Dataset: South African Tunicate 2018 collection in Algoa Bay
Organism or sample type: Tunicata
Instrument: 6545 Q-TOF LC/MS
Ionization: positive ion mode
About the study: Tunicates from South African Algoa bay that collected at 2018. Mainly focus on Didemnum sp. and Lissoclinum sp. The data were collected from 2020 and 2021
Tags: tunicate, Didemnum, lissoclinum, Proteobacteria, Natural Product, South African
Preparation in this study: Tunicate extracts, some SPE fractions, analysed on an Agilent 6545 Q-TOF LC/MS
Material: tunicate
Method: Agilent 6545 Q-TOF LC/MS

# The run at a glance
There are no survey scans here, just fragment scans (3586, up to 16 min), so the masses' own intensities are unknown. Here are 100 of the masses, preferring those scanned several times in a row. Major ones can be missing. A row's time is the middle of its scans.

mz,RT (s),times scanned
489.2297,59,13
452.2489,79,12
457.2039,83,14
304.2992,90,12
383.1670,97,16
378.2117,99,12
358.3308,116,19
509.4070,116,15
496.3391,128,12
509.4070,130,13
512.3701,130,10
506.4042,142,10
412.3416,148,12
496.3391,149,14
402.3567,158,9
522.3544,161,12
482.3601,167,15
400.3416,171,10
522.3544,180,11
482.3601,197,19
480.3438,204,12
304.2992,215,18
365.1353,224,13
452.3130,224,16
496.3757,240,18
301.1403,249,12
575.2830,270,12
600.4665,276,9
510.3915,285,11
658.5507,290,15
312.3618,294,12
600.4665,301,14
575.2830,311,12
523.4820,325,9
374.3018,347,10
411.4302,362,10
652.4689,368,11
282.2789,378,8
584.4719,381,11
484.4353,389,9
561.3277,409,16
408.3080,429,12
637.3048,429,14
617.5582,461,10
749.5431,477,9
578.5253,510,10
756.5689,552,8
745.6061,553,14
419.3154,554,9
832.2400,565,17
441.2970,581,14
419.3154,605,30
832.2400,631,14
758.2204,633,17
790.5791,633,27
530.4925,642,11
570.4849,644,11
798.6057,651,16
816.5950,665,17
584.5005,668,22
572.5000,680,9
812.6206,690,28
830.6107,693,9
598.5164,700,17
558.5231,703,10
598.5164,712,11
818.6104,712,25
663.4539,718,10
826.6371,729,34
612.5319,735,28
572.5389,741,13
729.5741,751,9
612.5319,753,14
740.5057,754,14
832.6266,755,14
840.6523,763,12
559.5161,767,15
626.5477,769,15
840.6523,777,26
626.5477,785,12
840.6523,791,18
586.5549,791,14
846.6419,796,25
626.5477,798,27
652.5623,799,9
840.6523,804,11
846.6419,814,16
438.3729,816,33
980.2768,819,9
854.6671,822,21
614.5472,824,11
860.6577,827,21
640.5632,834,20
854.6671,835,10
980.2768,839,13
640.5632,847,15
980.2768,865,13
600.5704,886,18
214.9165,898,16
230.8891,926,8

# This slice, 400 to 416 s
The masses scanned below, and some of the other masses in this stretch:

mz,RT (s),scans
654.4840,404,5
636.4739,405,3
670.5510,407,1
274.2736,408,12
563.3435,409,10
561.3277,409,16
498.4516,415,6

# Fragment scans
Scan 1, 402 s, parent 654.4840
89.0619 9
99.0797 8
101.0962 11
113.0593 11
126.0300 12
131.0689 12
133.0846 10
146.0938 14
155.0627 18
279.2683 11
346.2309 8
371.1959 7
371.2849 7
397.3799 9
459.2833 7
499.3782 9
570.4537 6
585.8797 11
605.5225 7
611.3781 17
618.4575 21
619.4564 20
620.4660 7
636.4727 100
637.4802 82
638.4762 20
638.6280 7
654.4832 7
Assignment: Best ion formula, uncertain: C39H64N3O5+. Confidence 0.64.
Peak assignments:
  654.4832 C39H64N3O5+ precursor
  637.4802 C39H63N3O4+•
  636.4727 C39H62N3O4+ (H2O lost)
  499.3782 C32H51O4+
  459.2833 C26H39N2O5+
  397.3799 C24H49N2O2+
  371.1959 C21H27N2O4+
  279.2683 C19H35O+
  126.0300 C4H4N3O2+
  113.0593 C6H9O2+
  101.0962 C6H13O+
  99.0797 C6H11O+

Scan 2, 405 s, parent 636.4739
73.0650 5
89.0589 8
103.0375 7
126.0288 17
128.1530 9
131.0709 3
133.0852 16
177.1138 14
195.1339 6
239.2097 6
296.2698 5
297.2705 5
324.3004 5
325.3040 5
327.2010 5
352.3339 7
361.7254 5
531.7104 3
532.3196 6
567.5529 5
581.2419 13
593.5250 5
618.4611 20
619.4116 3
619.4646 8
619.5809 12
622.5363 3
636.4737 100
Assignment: Losses from the precursor: H2O to 618.4611. Small ions: 131.0709 C6H11O3+, 89.0589 C4H9O2+, 73.0650 C4H9O+. No formula scored well. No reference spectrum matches.

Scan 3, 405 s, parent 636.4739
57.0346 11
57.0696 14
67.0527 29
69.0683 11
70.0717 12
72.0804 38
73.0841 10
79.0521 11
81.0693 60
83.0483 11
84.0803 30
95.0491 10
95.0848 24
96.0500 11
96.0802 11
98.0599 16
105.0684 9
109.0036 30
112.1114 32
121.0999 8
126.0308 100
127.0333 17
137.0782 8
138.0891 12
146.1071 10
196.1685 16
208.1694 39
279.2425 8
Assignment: Small ions: 112.1114 C7H14N+, 96.0802 C6H10N+, 95.0848 C7H11+, 84.0803 C5H10N+, 81.0693 C6H9+, 72.0804 C4H10N+, 57.0696 C4H9+. No formula scored well. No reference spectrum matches.

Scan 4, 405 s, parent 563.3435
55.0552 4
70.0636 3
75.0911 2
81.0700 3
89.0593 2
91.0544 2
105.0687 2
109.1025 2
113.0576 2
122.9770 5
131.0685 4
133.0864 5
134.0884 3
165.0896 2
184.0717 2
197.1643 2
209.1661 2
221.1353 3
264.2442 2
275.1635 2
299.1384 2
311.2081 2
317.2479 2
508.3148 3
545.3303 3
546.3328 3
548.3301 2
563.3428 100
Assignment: Small ions: 133.0864 C6H13O3+, 91.0544 C7H7+, 89.0593 C4H9O2+, 81.0700 C6H9+, 75.0911 C3H11N2+. No formula scored well. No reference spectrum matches.

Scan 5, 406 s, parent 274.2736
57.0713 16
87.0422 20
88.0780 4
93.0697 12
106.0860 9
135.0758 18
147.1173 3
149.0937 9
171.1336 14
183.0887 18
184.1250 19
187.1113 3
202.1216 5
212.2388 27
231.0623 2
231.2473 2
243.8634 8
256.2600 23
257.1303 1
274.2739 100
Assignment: Best ion formula, uncertain: C16H36NO2+.

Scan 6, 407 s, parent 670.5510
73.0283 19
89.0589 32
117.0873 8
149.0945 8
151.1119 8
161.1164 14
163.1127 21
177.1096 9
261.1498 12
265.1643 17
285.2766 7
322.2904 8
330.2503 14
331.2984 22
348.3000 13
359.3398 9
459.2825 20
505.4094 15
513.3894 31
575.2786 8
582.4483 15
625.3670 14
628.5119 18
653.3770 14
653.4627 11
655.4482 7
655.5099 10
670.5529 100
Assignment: Small ions: 151.1119 C10H15O+, 89.0589 C4H9O2+, 73.0283 C3H5O2+. No formula scored well. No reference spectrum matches.

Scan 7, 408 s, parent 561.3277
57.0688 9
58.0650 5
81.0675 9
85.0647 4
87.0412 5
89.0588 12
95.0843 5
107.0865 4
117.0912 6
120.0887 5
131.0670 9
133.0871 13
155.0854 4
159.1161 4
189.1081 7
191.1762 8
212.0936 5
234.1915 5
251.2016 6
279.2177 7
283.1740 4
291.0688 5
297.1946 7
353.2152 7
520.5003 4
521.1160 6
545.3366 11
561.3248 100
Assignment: Small ions: 159.1161 C12H15+, 155.0854 C12H11+, 117.0912 C6H13O2+, 89.0588 C4H9O2+, 58.0650 C3H8N+. No formula scored well. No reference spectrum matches.

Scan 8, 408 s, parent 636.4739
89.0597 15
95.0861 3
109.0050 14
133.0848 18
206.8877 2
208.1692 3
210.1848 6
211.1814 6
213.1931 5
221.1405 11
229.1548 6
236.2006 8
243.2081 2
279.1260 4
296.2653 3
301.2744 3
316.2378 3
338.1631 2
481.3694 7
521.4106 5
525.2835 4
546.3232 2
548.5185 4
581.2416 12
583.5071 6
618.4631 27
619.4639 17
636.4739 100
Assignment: Losses from the precursor: H2O to 618.4631. Small ions: 95.0861 C7H11+, 89.0597 C4H9O2+. No formula scored well. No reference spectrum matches.

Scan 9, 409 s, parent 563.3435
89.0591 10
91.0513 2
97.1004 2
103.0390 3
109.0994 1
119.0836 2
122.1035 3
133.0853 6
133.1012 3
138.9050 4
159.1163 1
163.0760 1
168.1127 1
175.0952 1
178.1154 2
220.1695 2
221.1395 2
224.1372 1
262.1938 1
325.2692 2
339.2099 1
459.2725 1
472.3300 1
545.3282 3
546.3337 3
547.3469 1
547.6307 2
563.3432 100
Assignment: Best ion formula, uncertain: C28H51O11+.

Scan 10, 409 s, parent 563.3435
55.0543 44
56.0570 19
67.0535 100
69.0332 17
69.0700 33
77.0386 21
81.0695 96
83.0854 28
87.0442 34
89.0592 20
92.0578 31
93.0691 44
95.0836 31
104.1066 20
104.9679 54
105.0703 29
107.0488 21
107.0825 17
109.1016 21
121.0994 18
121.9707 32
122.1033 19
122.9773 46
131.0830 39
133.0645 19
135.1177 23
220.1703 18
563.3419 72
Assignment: Small ions: 109.1016 C8H13+, 105.0703 C8H9+, 104.1066 C5H14NO+, 93.0691 C7H9+, 89.0592 C4H9O2+, 87.0442 C4H7O2+, 83.0854 C6H11+, 81.0695 C6H9+, 77.0386 C6H5+, 69.0700 C5H9+, 67.0535 C5H7+, 55.0543 C4H7+. No formula scored well. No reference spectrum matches.

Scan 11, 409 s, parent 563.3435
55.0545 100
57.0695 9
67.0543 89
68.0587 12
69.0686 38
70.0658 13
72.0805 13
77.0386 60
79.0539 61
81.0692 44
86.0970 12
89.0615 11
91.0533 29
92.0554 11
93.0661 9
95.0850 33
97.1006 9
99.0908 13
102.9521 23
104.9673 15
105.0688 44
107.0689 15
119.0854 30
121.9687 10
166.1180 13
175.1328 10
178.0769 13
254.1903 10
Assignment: Small ions: 119.0854 C9H11+, 99.0908 C5H11N2+, 97.1006 C7H13+, 95.0850 C7H11+, 91.0533 C7H7+, 86.0970 C5H12N+, 81.0692 C6H9+, 79.0539 C6H7+, 77.0386 C6H5+, 72.0805 C4H10N+, 70.0658 C4H8N+, 67.0543 C5H7+, 57.0695 C4H9+, 55.0545 C4H7+. No formula scored well. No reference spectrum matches.

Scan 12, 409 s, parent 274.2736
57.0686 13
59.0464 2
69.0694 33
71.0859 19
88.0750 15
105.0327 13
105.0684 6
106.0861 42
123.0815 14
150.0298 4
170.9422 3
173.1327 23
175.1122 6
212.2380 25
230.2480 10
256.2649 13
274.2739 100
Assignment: C16H36NO2+; most likely C16H35NO2 as [M+H]+. No structure assigned. Confidence 0.88.
Peak assignments:
  274.2739 C16H36NO2+ precursor
  230.2480 C14H32NO+ (C2H4O lost)
  212.2380 C14H30N+ (C2H6O2 lost)
  106.0861 C4H12NO2+
  88.0750 C4H10NO+
  71.0859 C5H11+
  69.0694 C5H9+
Structure candidates, most likely first:
  Lauryldiethanolamine, CCCCCCCCCCCCN(CCO)CCO as [M+H]+, p=0.22
  Palmitic acid, CCCCCCCCCCCCCCCC(=O)O as [M+NH4]+, p=0.07
  something else, p=0.71

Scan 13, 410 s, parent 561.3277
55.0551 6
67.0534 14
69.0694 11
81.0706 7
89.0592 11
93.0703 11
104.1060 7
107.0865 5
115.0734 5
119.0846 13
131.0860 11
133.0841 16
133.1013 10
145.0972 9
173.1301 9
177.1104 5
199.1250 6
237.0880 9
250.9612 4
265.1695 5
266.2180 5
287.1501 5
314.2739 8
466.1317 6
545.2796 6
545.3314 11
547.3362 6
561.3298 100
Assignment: Small ions: 145.0972 C6H13N2O2+, 133.1013 C10H13+, 131.0860 C10H11+, 119.0846 C9H11+, 104.1060 C5H14NO+, 93.0703 C7H9+, 89.0592 C4H9O2+, 81.0706 C6H9+, 69.0694 C5H9+, 67.0534 C5H7+, 55.0551 C4H7+. No formula scored well. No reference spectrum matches.

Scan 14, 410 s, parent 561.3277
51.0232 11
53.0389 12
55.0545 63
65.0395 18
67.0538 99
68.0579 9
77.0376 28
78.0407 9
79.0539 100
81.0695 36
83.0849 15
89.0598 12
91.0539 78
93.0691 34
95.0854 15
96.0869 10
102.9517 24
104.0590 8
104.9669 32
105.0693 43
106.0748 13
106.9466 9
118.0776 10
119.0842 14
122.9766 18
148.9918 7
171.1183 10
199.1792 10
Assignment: Small ions: 105.0693 C8H9+, 95.0854 C7H11+, 93.0691 C7H9+, 91.0539 C7H7+, 89.0598 C4H9O2+, 83.0849 C6H11+, 81.0695 C6H9+, 79.0539 C6H7+, 67.0538 C5H7+, 55.0545 C4H7+, 53.0389 C4H5+, 51.0232 C4H3+. No formula scored well. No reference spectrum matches.

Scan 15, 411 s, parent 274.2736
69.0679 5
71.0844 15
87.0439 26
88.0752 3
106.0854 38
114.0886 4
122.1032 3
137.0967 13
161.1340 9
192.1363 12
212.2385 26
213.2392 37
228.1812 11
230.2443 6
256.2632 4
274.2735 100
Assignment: Ion formula C16H36NO2+; adduct and structure open.

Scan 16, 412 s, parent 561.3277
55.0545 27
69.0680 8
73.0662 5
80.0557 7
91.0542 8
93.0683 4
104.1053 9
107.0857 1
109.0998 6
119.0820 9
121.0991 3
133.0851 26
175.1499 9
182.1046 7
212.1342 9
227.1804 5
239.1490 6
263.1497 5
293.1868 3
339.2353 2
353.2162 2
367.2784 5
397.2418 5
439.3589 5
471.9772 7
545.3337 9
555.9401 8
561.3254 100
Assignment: Small ions: 107.0857 C8H11+, 91.0542 C7H7+, 55.0545 C4H7+. No formula scored well. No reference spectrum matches.

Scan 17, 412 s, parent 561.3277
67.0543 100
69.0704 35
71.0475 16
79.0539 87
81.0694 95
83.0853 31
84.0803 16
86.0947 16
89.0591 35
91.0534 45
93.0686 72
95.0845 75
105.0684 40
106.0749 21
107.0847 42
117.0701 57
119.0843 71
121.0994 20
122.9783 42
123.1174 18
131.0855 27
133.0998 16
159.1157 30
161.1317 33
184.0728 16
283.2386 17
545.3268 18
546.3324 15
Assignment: Small ions: 161.1317 C12H17+, 131.0855 C10H11+, 123.1174 C9H15+, 117.0701 C9H9+, 107.0847 C8H11+, 91.0534 C7H7+, 89.0591 C4H9O2+, 84.0803 C5H10N+, 83.0853 C6H11+, 81.0694 C6H9+, 79.0539 C6H7+, 69.0704 C5H9+, 67.0543 C5H7+. No formula scored well. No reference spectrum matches.

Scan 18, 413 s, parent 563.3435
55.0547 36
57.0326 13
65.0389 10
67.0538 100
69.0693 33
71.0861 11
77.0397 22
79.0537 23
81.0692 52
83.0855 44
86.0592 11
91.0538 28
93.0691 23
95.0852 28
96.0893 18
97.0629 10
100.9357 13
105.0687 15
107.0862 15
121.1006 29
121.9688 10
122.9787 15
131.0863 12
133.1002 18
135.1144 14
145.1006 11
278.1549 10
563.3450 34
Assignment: Small ions: 145.1006 C11H13+, 133.1002 C10H13+, 131.0863 C10H11+, 121.1006 C9H13+, 107.0862 C8H11+, 95.0852 C7H11+, 93.0691 C7H9+, 91.0538 C7H7+, 86.0592 C4H8NO+, 83.0855 C6H11+, 81.0692 C6H9+, 79.0537 C6H7+, 71.0861 C5H11+, 69.0693 C5H9+, 67.0538 C5H7+, 65.0389 C5H5+, 57.0326 C3H5O+, 55.0547 C4H7+. No formula scored well. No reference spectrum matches.

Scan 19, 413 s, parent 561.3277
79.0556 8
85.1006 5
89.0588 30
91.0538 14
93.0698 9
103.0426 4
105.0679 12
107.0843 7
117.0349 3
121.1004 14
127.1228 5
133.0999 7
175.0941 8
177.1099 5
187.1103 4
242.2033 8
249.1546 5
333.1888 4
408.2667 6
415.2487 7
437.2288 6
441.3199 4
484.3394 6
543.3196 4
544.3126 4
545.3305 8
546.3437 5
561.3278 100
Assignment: Small ions: 127.1228 C7H15N2+, 121.1004 C9H13+, 93.0698 C7H9+, 91.0538 C7H7+, 89.0588 C4H9O2+, 85.1006 C6H13+. Formula candidates: C29H45N4O7+, score 0.14. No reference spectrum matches.

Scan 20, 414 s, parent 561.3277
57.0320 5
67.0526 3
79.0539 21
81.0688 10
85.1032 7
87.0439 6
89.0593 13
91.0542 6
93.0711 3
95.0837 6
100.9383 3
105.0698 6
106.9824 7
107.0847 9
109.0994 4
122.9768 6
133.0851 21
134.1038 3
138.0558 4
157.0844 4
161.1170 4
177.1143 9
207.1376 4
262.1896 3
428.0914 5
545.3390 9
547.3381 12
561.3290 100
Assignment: Small ions: 107.0847 C8H11+, 105.0698 C8H9+, 91.0542 C7H7+, 89.0593 C4H9O2+, 87.0439 C4H7O2+, 79.0539 C6H7+. No formula scored well. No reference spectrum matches.

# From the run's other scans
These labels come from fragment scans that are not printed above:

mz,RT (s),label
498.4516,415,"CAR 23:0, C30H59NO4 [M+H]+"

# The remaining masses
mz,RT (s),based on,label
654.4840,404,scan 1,tentatively C39H64N3O5+
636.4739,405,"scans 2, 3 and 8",unassigned
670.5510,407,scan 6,unassigned
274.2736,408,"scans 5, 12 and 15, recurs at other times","probably C16H35NO2 [M+H]+ (perhaps background, or a peak's tail)"
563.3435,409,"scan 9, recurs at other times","tentatively C28H51O11+ (perhaps background, or a peak's tail)"
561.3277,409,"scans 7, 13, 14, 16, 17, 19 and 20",unassigned